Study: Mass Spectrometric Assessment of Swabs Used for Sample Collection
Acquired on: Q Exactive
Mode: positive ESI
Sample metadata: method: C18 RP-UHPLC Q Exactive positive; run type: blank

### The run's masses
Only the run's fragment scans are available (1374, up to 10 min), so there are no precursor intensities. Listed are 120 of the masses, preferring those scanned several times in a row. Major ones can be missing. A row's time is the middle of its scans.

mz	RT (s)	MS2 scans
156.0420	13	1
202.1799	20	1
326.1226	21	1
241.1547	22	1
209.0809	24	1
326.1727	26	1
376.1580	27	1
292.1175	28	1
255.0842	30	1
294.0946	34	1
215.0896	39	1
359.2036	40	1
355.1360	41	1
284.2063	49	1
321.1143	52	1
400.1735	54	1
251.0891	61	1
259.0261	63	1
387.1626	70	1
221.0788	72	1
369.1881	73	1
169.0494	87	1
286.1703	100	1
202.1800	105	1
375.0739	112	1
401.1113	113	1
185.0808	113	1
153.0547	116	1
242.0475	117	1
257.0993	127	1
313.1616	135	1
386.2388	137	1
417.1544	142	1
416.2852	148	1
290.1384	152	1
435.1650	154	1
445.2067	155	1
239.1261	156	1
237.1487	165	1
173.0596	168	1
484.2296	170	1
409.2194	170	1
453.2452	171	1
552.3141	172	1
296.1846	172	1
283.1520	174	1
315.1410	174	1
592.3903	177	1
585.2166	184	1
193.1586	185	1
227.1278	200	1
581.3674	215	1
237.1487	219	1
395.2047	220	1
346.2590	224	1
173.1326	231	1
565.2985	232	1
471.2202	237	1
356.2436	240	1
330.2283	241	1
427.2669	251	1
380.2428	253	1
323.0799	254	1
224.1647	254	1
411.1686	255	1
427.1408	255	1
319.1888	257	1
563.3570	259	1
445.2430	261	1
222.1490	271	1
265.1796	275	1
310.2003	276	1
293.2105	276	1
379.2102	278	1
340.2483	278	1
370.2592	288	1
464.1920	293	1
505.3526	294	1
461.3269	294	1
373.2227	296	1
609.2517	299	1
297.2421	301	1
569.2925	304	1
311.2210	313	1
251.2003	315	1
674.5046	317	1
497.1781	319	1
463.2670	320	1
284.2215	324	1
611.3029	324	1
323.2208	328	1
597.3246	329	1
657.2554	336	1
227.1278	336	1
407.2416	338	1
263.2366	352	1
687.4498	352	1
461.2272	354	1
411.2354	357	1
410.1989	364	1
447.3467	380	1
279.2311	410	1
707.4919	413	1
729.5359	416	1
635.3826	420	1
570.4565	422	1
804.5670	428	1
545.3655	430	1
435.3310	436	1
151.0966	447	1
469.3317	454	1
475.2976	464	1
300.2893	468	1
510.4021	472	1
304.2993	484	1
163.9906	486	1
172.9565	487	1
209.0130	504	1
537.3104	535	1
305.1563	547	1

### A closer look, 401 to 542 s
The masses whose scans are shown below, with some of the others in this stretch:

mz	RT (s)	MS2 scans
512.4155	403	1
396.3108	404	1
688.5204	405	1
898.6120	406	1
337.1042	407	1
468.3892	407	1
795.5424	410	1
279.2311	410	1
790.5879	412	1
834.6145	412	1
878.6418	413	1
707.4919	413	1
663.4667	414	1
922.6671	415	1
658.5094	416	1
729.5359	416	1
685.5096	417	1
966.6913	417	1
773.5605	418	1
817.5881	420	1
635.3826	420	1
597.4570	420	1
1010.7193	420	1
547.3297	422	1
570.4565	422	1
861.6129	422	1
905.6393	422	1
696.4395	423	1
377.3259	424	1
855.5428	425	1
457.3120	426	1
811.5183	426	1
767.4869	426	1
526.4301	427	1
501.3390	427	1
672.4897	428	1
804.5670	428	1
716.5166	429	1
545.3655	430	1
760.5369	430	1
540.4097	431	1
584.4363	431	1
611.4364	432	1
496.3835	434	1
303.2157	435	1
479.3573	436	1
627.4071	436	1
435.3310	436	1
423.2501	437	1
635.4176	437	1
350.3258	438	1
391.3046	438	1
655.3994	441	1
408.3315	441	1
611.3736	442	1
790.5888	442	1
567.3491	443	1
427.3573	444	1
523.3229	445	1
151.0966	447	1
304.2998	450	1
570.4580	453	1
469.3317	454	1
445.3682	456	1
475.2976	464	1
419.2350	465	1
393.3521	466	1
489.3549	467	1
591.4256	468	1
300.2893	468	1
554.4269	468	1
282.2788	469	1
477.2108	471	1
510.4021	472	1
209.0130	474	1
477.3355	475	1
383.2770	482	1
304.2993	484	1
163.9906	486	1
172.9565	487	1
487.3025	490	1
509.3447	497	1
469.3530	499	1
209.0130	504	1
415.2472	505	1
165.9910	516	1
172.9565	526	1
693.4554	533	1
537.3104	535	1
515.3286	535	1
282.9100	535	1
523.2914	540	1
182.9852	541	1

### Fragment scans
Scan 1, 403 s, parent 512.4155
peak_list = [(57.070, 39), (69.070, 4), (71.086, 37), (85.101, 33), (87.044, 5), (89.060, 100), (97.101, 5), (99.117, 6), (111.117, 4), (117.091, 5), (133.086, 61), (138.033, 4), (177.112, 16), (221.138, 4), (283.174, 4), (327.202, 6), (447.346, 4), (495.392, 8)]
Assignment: [M+NH4]+ of C26H54O8; a weak lead is Dodecylheptaglycol, CCCCCCCCCCCCOCCOCCOCCOCCOCCOCCOCCO or something close to it. Confidence 0.54. Class: Organooxygen compounds.
Peak formulas, by exact mass: 57.070 = C4H9+; 69.070 = C5H9+; 71.086 = C5H11+; 85.101 = C6H13+; 87.044 = C4H7O2+; 89.060 = C4H9O2+; 97.101 = C7H13+; 99.117 = C7H15+; 111.117 = C8H15+; 117.091 = C6H13O2+; 133.086 = C6H13O3+; 177.112 = C8H17O4+; 221.138 = C10H21O5+; 327.202 = C14H31O8+; 495.392 = C26H55O8+ loss of NH3

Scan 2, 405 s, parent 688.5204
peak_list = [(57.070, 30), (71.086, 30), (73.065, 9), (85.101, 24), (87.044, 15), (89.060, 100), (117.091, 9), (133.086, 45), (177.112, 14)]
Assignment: [M+NH4]+ of C34H70O12; a weak lead is CCCCCCCCCCCCOCCOCCOCCOCCOCCOCCOCCOCCOCCOCCOCCO or something close to it. Confidence 0.57. Class: Organooxygen compounds.
Peak formulas, by exact mass: 57.070 = C4H9+; 71.086 = C5H11+; 73.065 = C4H9O+; 85.101 = C6H13+; 87.044 = C4H7O2+; 89.060 = C4H9O2+; 117.091 = C6H13O2+; 133.086 = C6H13O3+; 177.112 = C8H17O4+

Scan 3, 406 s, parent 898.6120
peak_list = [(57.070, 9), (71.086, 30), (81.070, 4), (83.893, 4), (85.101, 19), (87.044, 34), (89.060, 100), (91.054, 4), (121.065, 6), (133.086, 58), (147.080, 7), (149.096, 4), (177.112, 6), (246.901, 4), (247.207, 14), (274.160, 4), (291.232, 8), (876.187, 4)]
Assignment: [M+NH4]+ of C45H84O16; a weak lead is CCCCCCCCCc1ccc(OCCOCCOCCOCCOCCOCCOCCOCCOCCOCCOCCOCCOCCOCCOCCO)cc1 or something close to it. Confidence 0.52. Class: Phenol ethers.
Peak formulas, by exact mass: 57.070 = C4H9+; 71.086 = C5H11+; 85.101 = C6H13+; 87.044 = C4H7O2+; 89.060 = C4H9O2+; 91.054 = C7H7+; 121.065 = C8H9O+; 133.086 = C6H13O3+; 147.080 = C10H11O+; 149.096 = C10H13O+; 177.112 = C8H17O4+; 247.207 = C17H27O+; 274.160 = C20H20N+; 291.232 = C19H31O2+
Chance of each structure for C45H84O16 [M+NH4]+: CCCCCCCCCc1ccc(OCCOCCOCCOCCOCCOCCOCCOCCOCCOCCOCCOCCOCCOCCOCCO)cc1 (0.38); CCCCCCCCCc1ccccc1OCCOCCOCCOCCOCCOCCOCCOCCOCCOCCOCCOCCOCCOCCOCCO (0.06); CCC(C)CCC(CC)c1ccc(OCCOCCOCCOCCOCCOCCOCCOCCOCCOCCOCCOCCOCCOCCOCCO)cc1 (0.04); CCCCCCC(C)(C)c1ccc(OCCOCCOCCOCCOCCOCCOCCOCCOCCOCCOCCOCCOCCOCCOCCO)cc1 (0.04); CCCCCC(C)(CC)c1ccc(OCCOCCOCCOCCOCCOCCOCCOCCOCCOCCOCCOCCOCCOCCOCCO)cc1 (0.03); something else (0.45)

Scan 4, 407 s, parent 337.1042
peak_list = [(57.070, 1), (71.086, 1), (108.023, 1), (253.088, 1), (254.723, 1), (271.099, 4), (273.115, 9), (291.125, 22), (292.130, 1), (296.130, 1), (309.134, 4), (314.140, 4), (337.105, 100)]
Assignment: Tentative composition C18H18NaO5+. This ion alone may not settle the call.

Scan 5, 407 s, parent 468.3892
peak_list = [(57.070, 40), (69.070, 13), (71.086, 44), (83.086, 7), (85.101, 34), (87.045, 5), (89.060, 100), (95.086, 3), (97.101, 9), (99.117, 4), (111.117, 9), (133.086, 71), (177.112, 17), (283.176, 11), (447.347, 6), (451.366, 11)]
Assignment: [M+NH4]+ of C24H50O7; a weak lead is Hexaethylene glycol monododecyl ether, CCCCCCCCCCCCOCCOCCOCCOCCOCCOCCO or something close to it. Confidence 0.57. Class: Organooxygen compounds.
Peak formulas, by exact mass: 57.070 = C4H9+; 69.070 = C5H9+; 71.086 = C5H11+; 83.086 = C6H11+; 85.101 = C6H13+; 87.045 = C4H7O2+; 97.101 = C7H13+; 111.117 = C8H15+; 283.176 = C12H27O7+

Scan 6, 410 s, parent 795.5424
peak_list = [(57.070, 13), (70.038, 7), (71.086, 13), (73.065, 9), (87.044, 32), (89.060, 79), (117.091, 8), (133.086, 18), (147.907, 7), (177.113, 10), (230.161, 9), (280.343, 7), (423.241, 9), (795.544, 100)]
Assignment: Likely formula C39H80O14 ([M+Na]+, ion C39H80NaO14+). Confidence 0.79. Class: Organooxygen compounds. This ion alone may not settle the call.
Peak formulas, by exact mass: 57.070 = C4H9+; 71.086 = C5H11+; 73.065 = C4H9O+; 87.044 = C4H7O2+; 89.060 = C4H9O2+; 117.091 = C6H13O2+; 133.086 = C6H13O3+; 177.113 = C8H17O4+; 795.544 = C39H80NaO14+ precursor

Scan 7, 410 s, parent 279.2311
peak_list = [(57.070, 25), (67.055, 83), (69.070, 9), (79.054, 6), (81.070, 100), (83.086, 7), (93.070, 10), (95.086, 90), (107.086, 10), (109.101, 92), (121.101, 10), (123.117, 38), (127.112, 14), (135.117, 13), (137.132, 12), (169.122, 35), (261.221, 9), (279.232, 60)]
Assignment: Composition C18H31O2+; not identified further. Confidence 1.00. Class: Fatty Acyls.
Peak formulas, by exact mass: 57.070 = C4H9+; 67.055 = C5H7+; 69.070 = C5H9+; 79.054 = C6H7+; 81.070 = C6H9+; 83.086 = C6H11+; 93.070 = C7H9+; 95.086 = C7H11+; 107.086 = C8H11+; 109.101 = C8H13+; 121.101 = C9H13+; 123.117 = C9H15+; 127.112 = C8H15O+; 135.117 = C10H15+; 137.132 = C10H17+; 169.122 = C10H17O2+; 261.221 = C18H29O+ loss of H2O; 279.232 = C18H31O2+ precursor

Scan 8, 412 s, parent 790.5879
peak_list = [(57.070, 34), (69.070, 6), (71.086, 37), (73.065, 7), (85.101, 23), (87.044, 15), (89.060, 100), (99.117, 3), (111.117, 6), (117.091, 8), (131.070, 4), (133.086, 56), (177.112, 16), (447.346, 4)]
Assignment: Appears at about the same time as scan 6, and together they fit one molecule, C39H80O14, as [M+Na]+ there and [M+NH4]+ here. So this ion is probably C39H84NO14+.
Peak formulas, by exact mass: 57.070 = C4H9+; 69.070 = C5H9+; 71.086 = C5H11+; 73.065 = C4H9O+; 85.101 = C6H13+; 87.044 = C4H7O2+; 89.060 = C4H9O2+; 111.117 = C8H15+; 117.091 = C6H13O2+; 131.070 = C6H11O3+; 133.086 = C6H13O3+; 177.112 = C8H17O4+
Chance of each structure for C39H80O14 [M+NH4]+: CCCCCCCCCCCCCOCCOCCOCCOCCOCCOCCOCCOCCOCCOCCOCCOCCOCCO (0.26); CC(C)CCCCCCCCCCOCCOCCOCCOCCOCCOCCOCCOCCOCCOCCOCCOCCOCCO (0.05); something else (0.69)

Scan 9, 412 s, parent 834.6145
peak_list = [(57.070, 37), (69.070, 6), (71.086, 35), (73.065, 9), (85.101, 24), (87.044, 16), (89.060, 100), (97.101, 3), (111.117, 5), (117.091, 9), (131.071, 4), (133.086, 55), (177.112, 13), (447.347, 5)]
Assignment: Likely formula C41H84O15 ([M+NH4]+, ion C41H88NO15+). Confidence 0.83. Class: Organooxygen compounds.
Peak formulas, by exact mass: 57.070 = C4H9+; 69.070 = C5H9+; 71.086 = C5H11+; 73.065 = C4H9O+; 85.101 = C6H13+; 87.044 = C4H7O2+; 89.060 = C4H9O2+; 111.117 = C8H15+; 117.091 = C6H13O2+; 133.086 = C6H13O3+; 177.112 = C8H17O4+; 447.347 = C28H47O4+
Chance of each structure for C41H84O15 [M+NH4]+: CCCCCCCCCCCCCOCCOCCOCCOCCOCCOCCOCCOCCOCCOCCOCCOCCOCCOCCO (0.28); CC(C)CCCCCCCCCCOCCOCCOCCOCCOCCOCCOCCOCCOCCOCCOCCOCCOCCOCCO (0.06); something else (0.66)

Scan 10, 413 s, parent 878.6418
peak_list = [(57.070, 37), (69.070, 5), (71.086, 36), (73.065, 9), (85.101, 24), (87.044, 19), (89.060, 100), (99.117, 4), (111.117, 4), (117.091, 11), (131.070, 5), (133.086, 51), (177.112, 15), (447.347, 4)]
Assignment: [M+NH4]+ of C43H88O16; a weak lead is CCCCCCCCCCCCCOCCOCCOCCOCCOCCOCCOCCOCCOCCOCCOCCOCCOCCOCCOCCO or something close to it. Confidence 0.51. Class: Organooxygen compounds.
Peak formulas, by exact mass: 57.070 = C4H9+; 69.070 = C5H9+; 71.086 = C5H11+; 73.065 = C4H9O+; 85.101 = C6H13+; 87.044 = C4H7O2+; 89.060 = C4H9O2+; 99.117 = C7H15+; 117.091 = C6H13O2+; 131.070 = C6H11O3+; 133.086 = C6H13O3+; 177.112 = C8H17O4+; 447.347 = C28H47O4+
Chance of each structure for C43H88O16 [M+NH4]+: CCCCCCCCCCCCCOCCOCCOCCOCCOCCOCCOCCOCCOCCOCCOCCOCCOCCOCCOCCO (0.28); CC(C)CCCCCCCCCCOCCOCCOCCOCCOCCOCCOCCOCCOCCOCCOCCOCCOCCOCCOCCO (0.07); something else (0.65)

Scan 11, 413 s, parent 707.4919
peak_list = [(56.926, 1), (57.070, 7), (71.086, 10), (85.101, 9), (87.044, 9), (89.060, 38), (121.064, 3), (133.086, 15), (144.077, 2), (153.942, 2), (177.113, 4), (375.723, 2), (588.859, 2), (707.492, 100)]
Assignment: Likely formula C35H72O12 ([M+Na]+, ion C35H72NaO12+). This ion alone may not settle the call. Confidence 0.88.
Peak formulas, by exact mass: 57.070 = C4H9+; 71.086 = C5H11+; 85.101 = C6H13+; 87.044 = C4H7O2+; 89.060 = C4H9O2+; 121.064 = C8H9O+; 133.086 = C6H13O3+; 177.113 = C8H17O4+; 707.492 = C35H72NaO12+ precursor

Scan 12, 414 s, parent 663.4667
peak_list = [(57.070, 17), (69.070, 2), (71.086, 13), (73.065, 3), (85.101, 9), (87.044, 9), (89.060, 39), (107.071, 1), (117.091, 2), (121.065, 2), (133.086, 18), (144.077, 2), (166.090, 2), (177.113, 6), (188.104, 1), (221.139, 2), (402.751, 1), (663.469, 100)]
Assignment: Tentative composition C33H68NaO11+. This ion alone may not settle the call. Confidence 0.65.
Peak formulas, by exact mass: 57.070 = C4H9+; 69.070 = C5H9+; 71.086 = C5H11+; 73.065 = C4H9O+; 85.101 = C6H13+; 87.044 = C4H7O2+; 89.060 = C4H9O2+; 117.091 = C6H13O2+; 121.065 = C8H9O+; 133.086 = C6H13O3+; 177.113 = C8H17O4+; 221.139 = C10H21O5+; 663.469 = C33H68NaO11+ precursor

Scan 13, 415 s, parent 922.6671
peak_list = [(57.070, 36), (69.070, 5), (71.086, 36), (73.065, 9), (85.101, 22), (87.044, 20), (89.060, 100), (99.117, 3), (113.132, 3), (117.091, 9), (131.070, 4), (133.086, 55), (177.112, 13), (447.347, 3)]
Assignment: [M+NH4]+ of C45H92O17; a weak lead is CCCCCCCCCCCCCOCCOCCOCCOCCOCCOCCOCCOCCOCCOCCOCCOCCOCCOCCOCCOCCO or something close to it. Confidence 0.51.
Peak formulas, by exact mass: 57.070 = C4H9+; 69.070 = C5H9+; 71.086 = C5H11+; 73.065 = C4H9O+; 85.101 = C6H13+; 87.044 = C4H7O2+; 89.060 = C4H9O2+; 117.091 = C6H13O2+; 131.070 = C6H11O3+; 133.086 = C6H13O3+; 177.112 = C8H17O4+
Chance of each structure for C45H92O17 [M+NH4]+: CCCCCCCCCCCCCOCCOCCOCCOCCOCCOCCOCCOCCOCCOCCOCCOCCOCCOCCOCCOCCO (0.33); CC(C)CCCCCCCCCCOCCOCCOCCOCCOCCOCCOCCOCCOCCOCCOCCOCCOCCOCCOCCOCCO (0.09); something else (0.58)

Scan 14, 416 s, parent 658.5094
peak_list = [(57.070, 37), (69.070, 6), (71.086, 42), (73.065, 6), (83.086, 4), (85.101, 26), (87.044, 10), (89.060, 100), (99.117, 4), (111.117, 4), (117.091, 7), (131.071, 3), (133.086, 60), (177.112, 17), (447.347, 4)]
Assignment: [M+NH4]+ of C33H68O11; a weak lead is C13-Alcohol-10-ethoxylate, CCCCCCCCCCCCCOCCOCCOCCOCCOCCOCCOCCOCCOCCOCCO or something close to it. Confidence 0.53.
Peak formulas, by exact mass: 57.070 = C4H9+; 69.070 = C5H9+; 71.086 = C5H11+; 73.065 = C4H9O+; 85.101 = C6H13+; 87.044 = C4H7O2+; 89.060 = C4H9O2+; 99.117 = C7H15+; 111.117 = C8H15+; 117.091 = C6H13O2+; 133.086 = C6H13O3+; 177.112 = C8H17O4+
Chance of each structure for C33H68O11 [M+NH4]+: C13-Alcohol-10-ethoxylate, CCCCCCCCCCCCCOCCOCCOCCOCCOCCOCCOCCOCCOCCOCCO (0.38); CC(C)CCCCCCCCCCOCCOCCOCCOCCOCCOCCOCCOCCOCCOCCO (0.04); something else (0.58)

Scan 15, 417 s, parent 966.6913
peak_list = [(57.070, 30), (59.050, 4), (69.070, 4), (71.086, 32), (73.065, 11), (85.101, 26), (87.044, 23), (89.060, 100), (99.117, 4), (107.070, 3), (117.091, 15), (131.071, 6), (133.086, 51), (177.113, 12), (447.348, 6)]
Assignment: [M+NH4]+ of C47H96O18; a weak lead is CCCCCCCCCCCCCOCCOCCOCCOCCOCCOCCOCCOCCOCCOCCOCCOCCOCCOCCOCCOCCOCCO or something close to it. Confidence 0.51.
Peak formulas, by exact mass: 57.070 = C4H9+; 59.050 = C3H7O+; 71.086 = C5H11+; 73.065 = C4H9O+; 85.101 = C6H13+; 87.044 = C4H7O2+; 89.060 = C4H9O2+; 99.117 = C7H15+; 117.091 = C6H13O2+; 131.071 = C6H11O3+; 133.086 = C6H13O3+; 177.113 = C8H17O4+; 447.348 = C28H47O4+
Chance of each structure for C47H96O18 [M+NH4]+: CCCCCCCCCCCCCOCCOCCOCCOCCOCCOCCOCCOCCOCCOCCOCCOCCOCCOCCOCCOCCOCCO (0.28); CC(C)CCCCCCCCCCOCCOCCOCCOCCOCCOCCOCCOCCOCCOCCOCCOCCOCCOCCOCCOCCOCCO (0.15); something else (0.57)

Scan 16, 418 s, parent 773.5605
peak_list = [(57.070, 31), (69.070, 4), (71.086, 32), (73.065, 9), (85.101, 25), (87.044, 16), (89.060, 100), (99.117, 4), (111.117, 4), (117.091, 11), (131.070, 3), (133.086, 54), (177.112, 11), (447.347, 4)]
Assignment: Likely formula C39H80O14 ([M+H]+, ion C39H81O14+). Confidence 0.82. Class: Organooxygen compounds.
Peak formulas, by exact mass: 57.070 = C4H9+; 71.086 = C5H11+; 73.065 = C4H9O+; 85.101 = C6H13+; 87.044 = C4H7O2+; 89.060 = C4H9O2+; 117.091 = C6H13O2+; 133.086 = C6H13O3+; 177.112 = C8H17O4+
Chance of each structure for C39H80O14 [M+H]+: CCCCCCCCCCCCCOCCOCCOCCOCCOCCOCCOCCOCCOCCOCCOCCOCCOCCO (0.29); CC(C)CCCCCCCCCCOCCOCCOCCOCCOCCOCCOCCOCCOCCOCCOCCOCCOCCO (0.04); something else (0.67)

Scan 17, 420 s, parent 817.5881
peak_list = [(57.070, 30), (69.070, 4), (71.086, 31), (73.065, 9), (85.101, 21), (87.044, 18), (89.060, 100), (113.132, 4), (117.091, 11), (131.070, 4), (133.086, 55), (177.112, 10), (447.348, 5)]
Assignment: Likely formula C41H84O15 ([M+H]+, ion C41H85O15+). Confidence 0.80. Class: Organooxygen compounds.
Peak formulas, by exact mass: 57.070 = C4H9+; 71.086 = C5H11+; 73.065 = C4H9O+; 85.101 = C6H13+; 87.044 = C4H7O2+; 89.060 = C4H9O2+; 117.091 = C6H13O2+; 131.070 = C6H11O3+; 133.086 = C6H13O3+; 177.112 = C8H17O4+; 447.348 = C28H47O4+

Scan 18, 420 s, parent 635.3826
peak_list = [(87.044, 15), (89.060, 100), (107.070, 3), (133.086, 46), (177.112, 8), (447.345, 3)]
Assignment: Likely HO-PEG14-OH, OCCOCCOCCOCCOCCOCCOCCOCCOCCOCCOCCOCCOCCOCCO or a close isomer (C28H58O15, [M+H]+). Confidence 0.81.
Peak formulas, by exact mass: 87.044 = C4H7O2+; 89.060 = C4H9O2+; 133.086 = C6H13O3+; 177.112 = C8H17O4+
Chance of each structure for C28H58O15 [M+H]+: HO-PEG14-OH, OCCOCCOCCOCCOCCOCCOCCOCCOCCOCCOCCOCCOCCOCCO (0.42); something else (0.58)

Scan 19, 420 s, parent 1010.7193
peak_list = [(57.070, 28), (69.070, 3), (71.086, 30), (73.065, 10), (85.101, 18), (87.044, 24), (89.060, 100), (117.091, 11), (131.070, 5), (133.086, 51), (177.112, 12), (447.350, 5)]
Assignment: Likely formula C49H100O19 ([M+NH4]+, ion C49H104NO19+). Confidence 0.84.
Peak formulas, by exact mass: 57.070 = C4H9+; 71.086 = C5H11+; 73.065 = C4H9O+; 85.101 = C6H13+; 87.044 = C4H7O2+; 89.060 = C4H9O2+; 117.091 = C6H13O2+; 131.070 = C6H11O3+; 133.086 = C6H13O3+; 177.112 = C8H17O4+
Chance of each structure for C49H100O19 [M+NH4]+: CCCCCCCCCCCCCOCCOCCOCCOCCOCCOCCOCCOCCOCCOCCOCCOCCOCCOCCOCCOCCOCCOCCO (0.18); CC(C)CCCCCCCCCCOCCOCCOCCOCCOCCOCCOCCOCCOCCOCCOCCOCCOCCOCCOCCOCCOCCOCCO (0.05); something else (0.77)

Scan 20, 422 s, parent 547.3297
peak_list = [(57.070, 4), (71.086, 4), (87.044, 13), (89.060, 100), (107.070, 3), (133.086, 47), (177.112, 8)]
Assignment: Likely dodecaethylene glycol, OCCOCCOCCOCCOCCOCCOCCOCCOCCOCCOCCOCCO or a close isomer (C24H50O13, [M+H]+). Confidence 0.81. Class: Organooxygen compounds.
Peak formulas, by exact mass: 87.044 = C4H7O2+; 89.060 = C4H9O2+; 133.086 = C6H13O3+; 177.112 = C8H17O4+
Chance of each structure for C24H50O13 [M+H]+: dodecaethylene glycol, OCCOCCOCCOCCOCCOCCOCCOCCOCCOCCOCCOCCO (0.42); something else (0.58)

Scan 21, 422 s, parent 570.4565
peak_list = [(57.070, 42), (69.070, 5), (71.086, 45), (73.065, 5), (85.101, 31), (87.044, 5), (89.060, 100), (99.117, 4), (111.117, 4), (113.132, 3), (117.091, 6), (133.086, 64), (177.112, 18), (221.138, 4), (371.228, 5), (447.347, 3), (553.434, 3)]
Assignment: [M+NH4]+ of C29H60O9; a weak lead is CCCCCCCCCCCCCOCCOCCOCCOCCOCCOCCOCCOCCO or something close to it. Confidence 0.52. Class: Organooxygen compounds.
Peak formulas, by exact mass: 57.070 = C4H9+; 69.070 = C5H9+; 71.086 = C5H11+; 73.065 = C4H9O+; 85.101 = C6H13+; 87.044 = C4H7O2+; 89.060 = C4H9O2+; 99.117 = C7H15+; 111.117 = C8H15+; 117.091 = C6H13O2+; 133.086 = C6H13O3+; 177.112 = C8H17O4+; 371.228 = C16H35O9+
Chance of each structure for C29H60O9 [M+NH4]+: CCCCCCCCCCCCCOCCOCCOCCOCCOCCOCCOCCOCCO (0.41); CC(C)CCCCCCCCCCOCCOCCOCCOCCOCCOCCOCCOCCO (0.10); something else (0.49)

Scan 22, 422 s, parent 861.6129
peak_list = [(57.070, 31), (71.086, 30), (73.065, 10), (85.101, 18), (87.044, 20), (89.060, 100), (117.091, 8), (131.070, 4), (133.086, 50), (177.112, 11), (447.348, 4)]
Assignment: [M+H]+ of C43H88O16; a weak lead is CCCCCCCCCCCCCOCCOCCOCCOCCOCCOCCOCCOCCOCCOCCOCCOCCOCCOCCOCCO or something close to it. Confidence 0.58. Class: Organooxygen compounds.
Peak formulas, by exact mass: 57.070 = C4H9+; 71.086 = C5H11+; 73.065 = C4H9O+; 85.101 = C6H13+; 87.044 = C4H7O2+; 89.060 = C4H9O2+; 117.091 = C6H13O2+; 131.070 = C6H11O3+; 133.086 = C6H13O3+; 177.112 = C8H17O4+

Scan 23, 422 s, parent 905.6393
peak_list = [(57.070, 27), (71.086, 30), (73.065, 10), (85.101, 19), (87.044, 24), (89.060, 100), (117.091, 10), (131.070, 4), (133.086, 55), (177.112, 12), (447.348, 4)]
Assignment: Tentative composition C45H93O17+. Confidence 0.58.
Peak formulas, by exact mass: 57.070 = C4H9+; 71.086 = C5H11+; 73.065 = C4H9O+; 85.101 = C6H13+; 87.044 = C4H7O2+; 89.060 = C4H9O2+; 117.091 = C6H13O2+; 133.086 = C6H13O3+; 177.112 = C8H17O4+; 447.348 = C28H47O4+

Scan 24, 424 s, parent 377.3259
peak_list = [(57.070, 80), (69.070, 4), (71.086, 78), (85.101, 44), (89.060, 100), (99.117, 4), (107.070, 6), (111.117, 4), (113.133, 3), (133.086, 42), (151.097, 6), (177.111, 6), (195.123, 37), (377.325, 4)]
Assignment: [M+H]+ of C21H44O5; a weak lead is 2-[2-[2-(2-tridecoxyethoxy)ethoxy]ethoxy]ethanol, CCCCCCCCCCCCCOCCOCCOCCOCCO or something close to it. Confidence 0.58. Class: Organooxygen compounds.
Peak formulas, by exact mass: 57.070 = C4H9+; 69.070 = C5H9+; 71.086 = C5H11+; 85.101 = C6H13+; 99.117 = C7H15+; 107.070 = C4H11O3+; 151.097 = C6H15O4+; 195.123 = C8H19O5+; 377.325 = C21H45O5+ precursor

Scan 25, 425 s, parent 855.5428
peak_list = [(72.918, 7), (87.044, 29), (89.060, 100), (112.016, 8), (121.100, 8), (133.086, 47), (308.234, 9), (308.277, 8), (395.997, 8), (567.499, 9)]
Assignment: Fragments with one fitting formula: 133.086 C6H13O3+, 89.060 C4H9O2+, 87.044 C4H7O2+.

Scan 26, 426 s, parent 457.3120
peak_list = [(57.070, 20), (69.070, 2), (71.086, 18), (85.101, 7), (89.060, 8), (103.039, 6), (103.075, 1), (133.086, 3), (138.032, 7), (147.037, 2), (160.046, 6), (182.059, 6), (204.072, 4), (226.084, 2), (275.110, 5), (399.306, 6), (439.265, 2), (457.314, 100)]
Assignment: Tentative composition C23H46NaO7+. This ion alone may not settle the call. Confidence 0.63.
Peak formulas, by exact mass: 57.070 = C4H9+; 69.070 = C5H9+; 71.086 = C5H11+; 85.101 = C6H13+; 89.060 = C4H9O2+; 103.039 = C4H7O3+; 103.075 = C5H11O2+; 133.086 = C6H13O3+; 275.110 = C10H20NaO7+; 457.314 = C23H46NaO7+ precursor

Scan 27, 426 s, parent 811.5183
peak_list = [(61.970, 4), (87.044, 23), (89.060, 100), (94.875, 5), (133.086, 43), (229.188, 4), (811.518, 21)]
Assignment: Tentative composition C39H80KO14+. This ion alone may not settle the call. Confidence 0.74.
Peak formulas, by exact mass: 87.044 = C4H7O2+; 89.060 = C4H9O2+; 133.086 = C6H13O3+; 811.518 = C39H80KO14+ precursor

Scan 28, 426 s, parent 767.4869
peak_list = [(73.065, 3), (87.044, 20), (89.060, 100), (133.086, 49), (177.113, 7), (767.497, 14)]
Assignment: Fragments with one fitting formula: 133.086 C6H13O3+, 89.060 C4H9O2+, 87.044 C4H7O2+.

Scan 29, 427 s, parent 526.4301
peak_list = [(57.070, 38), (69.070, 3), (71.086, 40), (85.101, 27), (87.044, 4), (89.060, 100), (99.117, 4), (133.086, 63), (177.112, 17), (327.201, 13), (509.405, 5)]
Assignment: [M+NH4]+ of C27H56O8; a weak lead is CCCCCCCCCCCCCOCCOCCOCCOCCOCCOCCOCCO or something close to it. Confidence 0.69. Class: Organooxygen compounds.
Peak formulas, by exact mass: 57.070 = C4H9+; 71.086 = C5H11+; 85.101 = C6H13+; 327.201 = C14H31O8+; 509.405 = C27H57O8+ loss of NH3

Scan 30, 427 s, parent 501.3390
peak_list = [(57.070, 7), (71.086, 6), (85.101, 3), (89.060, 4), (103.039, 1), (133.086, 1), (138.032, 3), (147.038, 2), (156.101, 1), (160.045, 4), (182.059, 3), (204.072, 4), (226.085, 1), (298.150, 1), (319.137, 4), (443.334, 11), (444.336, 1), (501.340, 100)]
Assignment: [M+Na]+ of C25H50O8; a weak lead is CCCCCCCCCCCCCOCCOCCOCCOCCOCCOCC(=O)O or something close to it. Confidence 0.70. Class: Carboxylic acids and derivatives.
Peak formulas, by exact mass: 57.070 = C4H9+; 71.086 = C5H11+; 85.101 = C6H13+; 89.060 = C4H9O2+; 103.039 = C4H7O3+; 133.086 = C6H13O3+; 319.137 = C12H24NaO8+; 443.334 = C23H48NaO6+ loss of C2H2O2; 501.340 = C25H50NaO8+ precursor

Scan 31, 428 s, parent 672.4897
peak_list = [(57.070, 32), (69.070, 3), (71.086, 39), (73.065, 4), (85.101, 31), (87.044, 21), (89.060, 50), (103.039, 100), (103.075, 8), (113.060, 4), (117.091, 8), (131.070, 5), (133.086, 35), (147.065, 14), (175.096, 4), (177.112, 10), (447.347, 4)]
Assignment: [M+NH4]+ of C33H66O12; a weak lead is CCCCCCCCCCCCCOCCOCCOCCOCCOCCOCCOCCOCCOCCOCC(=O)O or something close to it. Confidence 0.53.
Peak formulas, by exact mass: 57.070 = C4H9+; 71.086 = C5H11+; 73.065 = C4H9O+; 85.101 = C6H13+; 87.044 = C4H7O2+; 89.060 = C4H9O2+; 103.039 = C4H7O3+; 103.075 = C5H11O2+; 117.091 = C6H13O2+; 131.070 = C6H11O3+; 133.086 = C6H13O3+; 147.065 = C6H11O4+; 177.112 = C8H17O4+

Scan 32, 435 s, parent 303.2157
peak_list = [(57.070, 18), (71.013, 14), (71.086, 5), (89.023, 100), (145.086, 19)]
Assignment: [M+H]+ of C16H30O5; best candidate, uncertain: dibutyl 2-butoxybutanedioate, CCCCOC(=O)CC(OCCCC)C(=O)OCCCC. Confidence 0.60.
Peak formulas, by exact mass: 57.070 = C4H9+; 71.013 = C3H3O2+; 71.086 = C5H11+; 89.023 = C3H5O3+; 145.086 = C7H13O3+
Chance of each structure for C16H30O5 [M+H]+: dibutyl 2-butoxybutanedioate, CCCCOC(=O)CC(OCCCC)C(=O)OCCCC (0.60); bis(2-methylpropyl) 2-(2-methylpropoxy)butanedioate, CC(C)COC(=O)CC(OCC(C)C)C(=O)OCC(C)C (0.09); something else (0.31)

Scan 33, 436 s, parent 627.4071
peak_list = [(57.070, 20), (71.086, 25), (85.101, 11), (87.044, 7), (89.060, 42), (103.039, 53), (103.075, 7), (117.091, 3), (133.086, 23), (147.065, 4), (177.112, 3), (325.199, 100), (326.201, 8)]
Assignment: Appears at about the same time as scan 32, and together they fit one molecule, C16H30O5, as [M+H]+ there and [2M+Na]+ here. So this ion is probably C32H60NaO10+.
Peak formulas, by exact mass: 57.070 = C4H9+; 71.086 = C5H11+; 85.101 = C6H13+; 87.044 = C4H7O2+; 89.060 = C4H9O2+; 103.039 = C4H7O3+; 103.075 = C5H11O2+; 133.086 = C6H13O3+; 325.199 = C16H30NaO5+

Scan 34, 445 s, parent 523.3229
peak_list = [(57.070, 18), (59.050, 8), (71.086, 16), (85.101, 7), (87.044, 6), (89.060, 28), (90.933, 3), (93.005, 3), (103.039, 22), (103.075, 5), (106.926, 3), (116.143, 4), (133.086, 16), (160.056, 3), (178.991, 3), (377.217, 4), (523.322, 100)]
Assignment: Fragments with one fitting formula: 133.086 C6H13O3+, 116.143 C7H18N+, 103.075 C5H11O2+, 103.039 C4H7O3+, 89.060 C4H9O2+, 87.044 C4H7O2+, 85.101 C6H13+, 71.086 C5H11+, 59.050 C3H7O+, 57.070 C4H9+. Ranked ion formulas (unconfirmed): C24H47N2O10+ 0.25.

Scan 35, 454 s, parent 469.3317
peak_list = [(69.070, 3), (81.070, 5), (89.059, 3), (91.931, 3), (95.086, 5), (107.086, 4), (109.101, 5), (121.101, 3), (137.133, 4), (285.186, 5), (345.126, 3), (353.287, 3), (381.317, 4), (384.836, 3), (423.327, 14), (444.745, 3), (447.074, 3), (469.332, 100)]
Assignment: Tentative composition C30H45O4+. Confidence 0.89.
Peak formulas, by exact mass: 69.070 = C5H9+; 81.070 = C6H9+; 95.086 = C7H11+; 107.086 = C8H11+; 109.101 = C8H13+; 121.101 = C9H13+; 137.133 = C10H17+; 423.327 = C29H43O2+ loss of CH2O2; 469.332 = C30H45O4+ precursor

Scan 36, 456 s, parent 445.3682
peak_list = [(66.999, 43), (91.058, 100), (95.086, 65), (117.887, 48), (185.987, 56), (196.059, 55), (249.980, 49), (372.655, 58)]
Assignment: Composition C29H49O3+; not identified further. This scan alone may not settle the call.

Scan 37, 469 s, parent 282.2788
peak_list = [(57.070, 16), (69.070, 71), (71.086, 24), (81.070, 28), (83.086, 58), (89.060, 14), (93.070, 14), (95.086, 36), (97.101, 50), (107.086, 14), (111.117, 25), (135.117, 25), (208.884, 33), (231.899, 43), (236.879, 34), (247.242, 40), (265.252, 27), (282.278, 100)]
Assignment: Tentative composition C18H36NO+. Confidence 0.80.
Peak formulas, by exact mass: 57.070 = C4H9+; 69.070 = C5H9+; 71.086 = C5H11+; 81.070 = C6H9+; 83.086 = C6H11+; 93.070 = C7H9+; 95.086 = C7H11+; 97.101 = C7H13+; 107.086 = C8H11+; 111.117 = C8H15+; 135.117 = C10H15+; 247.242 = C18H31+ loss of H2O + NH3; 265.252 = C18H33O+ loss of NH3; 282.278 = C18H36NO+ precursor

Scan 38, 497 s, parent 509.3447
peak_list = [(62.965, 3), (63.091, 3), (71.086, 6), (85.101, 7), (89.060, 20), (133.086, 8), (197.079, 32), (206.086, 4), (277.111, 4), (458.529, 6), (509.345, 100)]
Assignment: Likely formula C27H50O7 ([M+Na]+, ion C27H50NaO7+). This scan alone may not settle the call. Confidence 0.83.
Peak formulas, by exact mass: 71.086 = C5H11+; 85.101 = C6H13+; 197.079 = C8H14NaO4+; 509.345 = C27H50NaO7+ precursor

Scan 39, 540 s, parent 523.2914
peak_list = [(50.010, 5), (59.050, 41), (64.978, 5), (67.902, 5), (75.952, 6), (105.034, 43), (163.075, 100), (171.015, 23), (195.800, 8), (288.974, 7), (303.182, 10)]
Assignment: Fragments with one fitting formula: 59.050 C3H7O+. Ranked ion formulas (unconfirmed): C29H39N4O5+ 0.13.

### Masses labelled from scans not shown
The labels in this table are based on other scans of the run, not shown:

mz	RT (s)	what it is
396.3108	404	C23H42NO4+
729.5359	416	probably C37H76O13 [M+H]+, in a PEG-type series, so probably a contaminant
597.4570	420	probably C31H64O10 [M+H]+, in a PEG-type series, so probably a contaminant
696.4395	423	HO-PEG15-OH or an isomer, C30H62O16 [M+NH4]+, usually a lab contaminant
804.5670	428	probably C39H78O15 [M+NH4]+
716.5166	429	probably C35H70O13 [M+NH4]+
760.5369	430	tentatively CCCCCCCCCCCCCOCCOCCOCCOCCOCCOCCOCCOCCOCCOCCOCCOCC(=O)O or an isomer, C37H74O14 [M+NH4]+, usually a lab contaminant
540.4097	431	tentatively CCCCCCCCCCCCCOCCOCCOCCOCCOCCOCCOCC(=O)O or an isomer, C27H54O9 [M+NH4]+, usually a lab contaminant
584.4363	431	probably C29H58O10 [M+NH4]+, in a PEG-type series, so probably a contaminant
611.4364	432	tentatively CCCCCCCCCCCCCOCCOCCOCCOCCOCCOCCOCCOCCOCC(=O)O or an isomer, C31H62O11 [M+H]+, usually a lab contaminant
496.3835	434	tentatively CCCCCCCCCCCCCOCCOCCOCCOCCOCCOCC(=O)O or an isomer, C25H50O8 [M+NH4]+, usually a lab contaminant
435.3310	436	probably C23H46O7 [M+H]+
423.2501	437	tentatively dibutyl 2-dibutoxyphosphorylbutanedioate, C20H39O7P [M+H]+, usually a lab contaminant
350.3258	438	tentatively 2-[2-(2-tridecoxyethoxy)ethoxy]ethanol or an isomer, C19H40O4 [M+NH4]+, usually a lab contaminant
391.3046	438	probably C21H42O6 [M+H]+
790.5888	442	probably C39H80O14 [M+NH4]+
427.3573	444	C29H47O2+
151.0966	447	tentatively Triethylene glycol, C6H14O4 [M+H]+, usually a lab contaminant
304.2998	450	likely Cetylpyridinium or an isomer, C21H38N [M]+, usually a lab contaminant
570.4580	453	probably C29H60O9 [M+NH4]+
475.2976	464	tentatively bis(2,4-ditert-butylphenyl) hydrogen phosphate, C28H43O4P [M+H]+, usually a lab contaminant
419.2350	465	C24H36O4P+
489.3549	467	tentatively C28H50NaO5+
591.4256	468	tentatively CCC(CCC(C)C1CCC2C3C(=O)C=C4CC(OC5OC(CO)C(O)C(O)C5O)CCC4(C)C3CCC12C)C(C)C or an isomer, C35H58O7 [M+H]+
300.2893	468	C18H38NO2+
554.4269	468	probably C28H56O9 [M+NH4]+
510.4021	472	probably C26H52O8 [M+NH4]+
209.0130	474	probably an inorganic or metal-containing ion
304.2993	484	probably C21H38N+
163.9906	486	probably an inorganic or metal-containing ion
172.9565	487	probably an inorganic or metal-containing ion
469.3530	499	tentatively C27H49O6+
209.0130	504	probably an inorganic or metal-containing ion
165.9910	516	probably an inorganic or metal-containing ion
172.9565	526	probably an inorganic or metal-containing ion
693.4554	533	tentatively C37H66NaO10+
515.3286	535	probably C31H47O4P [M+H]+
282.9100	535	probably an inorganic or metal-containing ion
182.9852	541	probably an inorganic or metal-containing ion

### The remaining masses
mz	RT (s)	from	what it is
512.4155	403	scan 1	tentatively Dodecylheptaglycol or an isomer, C26H54O8 [M+NH4]+, usually a lab contaminant
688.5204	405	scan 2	tentatively CCCCCCCCCCCCOCCOCCOCCOCCOCCOCCOCCOCCOCCOCCOCCO or an isomer, C34H70O12 [M+NH4]+, usually a lab contaminant
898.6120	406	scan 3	tentatively CCCCCCCCCc1ccc(OCCOCCOCCOCCOCCOCCOCCOCCOCCOCCOCCOCCOCCOCCOCCO)cc1 or an isomer, C45H84O16 [M+NH4]+, usually a lab contaminant
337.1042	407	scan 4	tentatively C18H18NaO5+
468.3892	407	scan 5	tentatively Hexaethylene glycol monododecyl ether or an isomer, C24H50O7 [M+NH4]+, usually a lab contaminant
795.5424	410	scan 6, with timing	probably [M+Na]+ of the molecule that gives 790.5879 (C39H80O14), in a PEG-type series, so probably a contaminant
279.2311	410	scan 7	C18H31O2+
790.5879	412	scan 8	probably C39H80O14 [M+NH4]+, in a PEG-type series, so probably a contaminant
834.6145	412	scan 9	probably C41H84O15 [M+NH4]+, in a PEG-type series, so probably a contaminant
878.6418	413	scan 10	tentatively CCCCCCCCCCCCCOCCOCCOCCOCCOCCOCCOCCOCCOCCOCCOCCOCCOCCOCCOCCO or an isomer, C43H88O16 [M+NH4]+, usually a lab contaminant
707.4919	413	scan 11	probably C35H72O12 [M+Na]+
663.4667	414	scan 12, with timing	probably [M+Na]+ of the molecule that gives 658.5094 (tentatively C13-Alcohol-10-ethoxylate or an isomer), usually a lab contaminant
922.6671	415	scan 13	tentatively CCCCCCCCCCCCCOCCOCCOCCOCCOCCOCCOCCOCCOCCOCCOCCOCCOCCOCCOCCOCCO or an isomer, C45H92O17 [M+NH4]+, usually a lab contaminant
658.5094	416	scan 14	tentatively C13-Alcohol-10-ethoxylate or an isomer, C33H68O11 [M+NH4]+, usually a lab contaminant
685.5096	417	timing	probably [M+H]+ of the molecule that gives 707.4919 (C35H72O12)
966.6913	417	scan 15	tentatively CCCCCCCCCCCCCOCCOCCOCCOCCOCCOCCOCCOCCOCCOCCOCCOCCOCCOCCOCCOCCOCCO or an isomer, C47H96O18 [M+NH4]+, usually a lab contaminant
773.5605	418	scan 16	probably C39H80O14 [M+H]+, in a PEG-type series, so probably a contaminant
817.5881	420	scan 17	probably C41H84O15 [M+H]+, in a PEG-type series, so probably a contaminant
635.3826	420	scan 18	likely HO-PEG14-OH or an isomer, C28H58O15 [M+H]+, usually a lab contaminant
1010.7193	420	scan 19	probably C49H100O19 [M+NH4]+, in a PEG-type series, so probably a contaminant
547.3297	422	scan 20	likely dodecaethylene glycol or an isomer, C24H50O13 [M+H]+, usually a lab contaminant
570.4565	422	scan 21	tentatively CCCCCCCCCCCCCOCCOCCOCCOCCOCCOCCOCCOCCO or an isomer, C29H60O9 [M+NH4]+, usually a lab contaminant
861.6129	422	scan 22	tentatively CCCCCCCCCCCCCOCCOCCOCCOCCOCCOCCOCCOCCOCCOCCOCCOCCOCCOCCOCCO or an isomer, C43H88O16 [M+H]+, usually a lab contaminant
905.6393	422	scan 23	tentatively C45H93O17+, in a PEG-type series, so probably a contaminant
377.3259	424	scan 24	tentatively 2-[2-[2-(2-tridecoxyethoxy)ethoxy]ethoxy]ethanol or an isomer, C21H44O5 [M+H]+, usually a lab contaminant
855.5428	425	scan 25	unlabelled
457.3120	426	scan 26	tentatively C23H46NaO7+, in a PEG-type series, so probably a contaminant
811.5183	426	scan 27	tentatively C39H80KO14+
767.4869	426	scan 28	unlabelled
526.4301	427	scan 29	tentatively CCCCCCCCCCCCCOCCOCCOCCOCCOCCOCCOCCO or an isomer, C27H56O8 [M+NH4]+, usually a lab contaminant
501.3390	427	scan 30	tentatively CCCCCCCCCCCCCOCCOCCOCCOCCOCCOCC(=O)O or an isomer, C25H50O8 [M+Na]+, usually a lab contaminant
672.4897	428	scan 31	tentatively CCCCCCCCCCCCCOCCOCCOCCOCCOCCOCCOCCOCCOCCOCC(=O)O or an isomer, C33H66O12 [M+NH4]+, usually a lab contaminant
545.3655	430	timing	probably [M+Na]+ of the molecule that gives 540.4097 (tentatively CCCCCCCCCCCCCOCCOCCOCCOCCOCCOCCOCC(=O)O or an isomer), usually a lab contaminant
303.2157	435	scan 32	tentatively dibutyl 2-butoxybutanedioate, C16H30O5 [M+H]+, usually a lab contaminant
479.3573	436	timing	probably [M+H]+ of the molecule that gives 496.3835 (tentatively CCCCCCCCCCCCCOCCOCCOCCOCCOCCOCC(=O)O or an isomer), usually a lab contaminant
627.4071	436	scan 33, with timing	probably [2M+Na]+ of the molecule that gives 303.2157 (tentatively dibutyl 2-butoxybutanedioate), usually a lab contaminant
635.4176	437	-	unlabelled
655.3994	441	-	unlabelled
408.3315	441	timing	probably [M+NH4]+ of the molecule that gives 391.3046 (C21H42O6)
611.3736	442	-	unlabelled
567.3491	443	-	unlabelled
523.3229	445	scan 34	unlabelled
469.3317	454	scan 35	tentatively C30H45O4+
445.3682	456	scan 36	probably C29H49O3+
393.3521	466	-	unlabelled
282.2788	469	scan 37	tentatively C18H36NO+
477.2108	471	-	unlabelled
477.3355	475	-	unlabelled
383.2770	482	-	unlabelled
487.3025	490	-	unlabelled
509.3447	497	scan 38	probably C27H50O7 [M+Na]+
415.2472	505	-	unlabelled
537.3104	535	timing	probably [M+Na]+ of the molecule that gives 515.3286 (C31H47O4P)
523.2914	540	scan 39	unlabelled

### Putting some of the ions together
- At 412 s, 2 masses probably come from one molecule, C39H80O14, in a PEG-type series, so probably a contaminant: 790.5879 [M+NH4]+ and 795.5424 [M+Na]+.
- At 413 s, 2 masses probably come from one molecule, C35H72O12: 707.4919 [M+Na]+ and 685.5096 [M+H]+.
- At 416 s, 2 masses probably come from one molecule, tentatively C13-Alcohol-10-ethoxylate or an isomer (C33H68O11), usually a lab contaminant: 658.5094 [M+NH4]+ and 663.4667 [M+Na]+.
- At 431 s, 2 masses probably come from one molecule, tentatively CCCCCCCCCCCCCOCCOCCOCCOCCOCCOCCOCC(=O)O or an isomer (C27H54O9), usually a lab contaminant: 540.4097 [M+NH4]+ and 545.3655 [M+Na]+.
- At 434 s, 2 masses probably come from one molecule, tentatively CCCCCCCCCCCCCOCCOCCOCCOCCOCCOCC(=O)O or an isomer (C25H50O8), usually a lab contaminant: 496.3835 [M+NH4]+ and 479.3573 [M+H]+.
- At 435 s, 2 masses probably come from one molecule, tentatively dibutyl 2-butoxybutanedioate (C16H30O5), usually a lab contaminant: 303.2157 [M+H]+ and 627.4071 [2M+Na]+.
- At 438 s, 2 masses probably come from one molecule, C21H42O6: 391.3046 [M+H]+ and 408.3315 [M+NH4]+.
- At 535 s, 2 masses probably come from one molecule, C31H47O4P: 515.3286 [M+H]+ and 537.3104 [M+Na]+.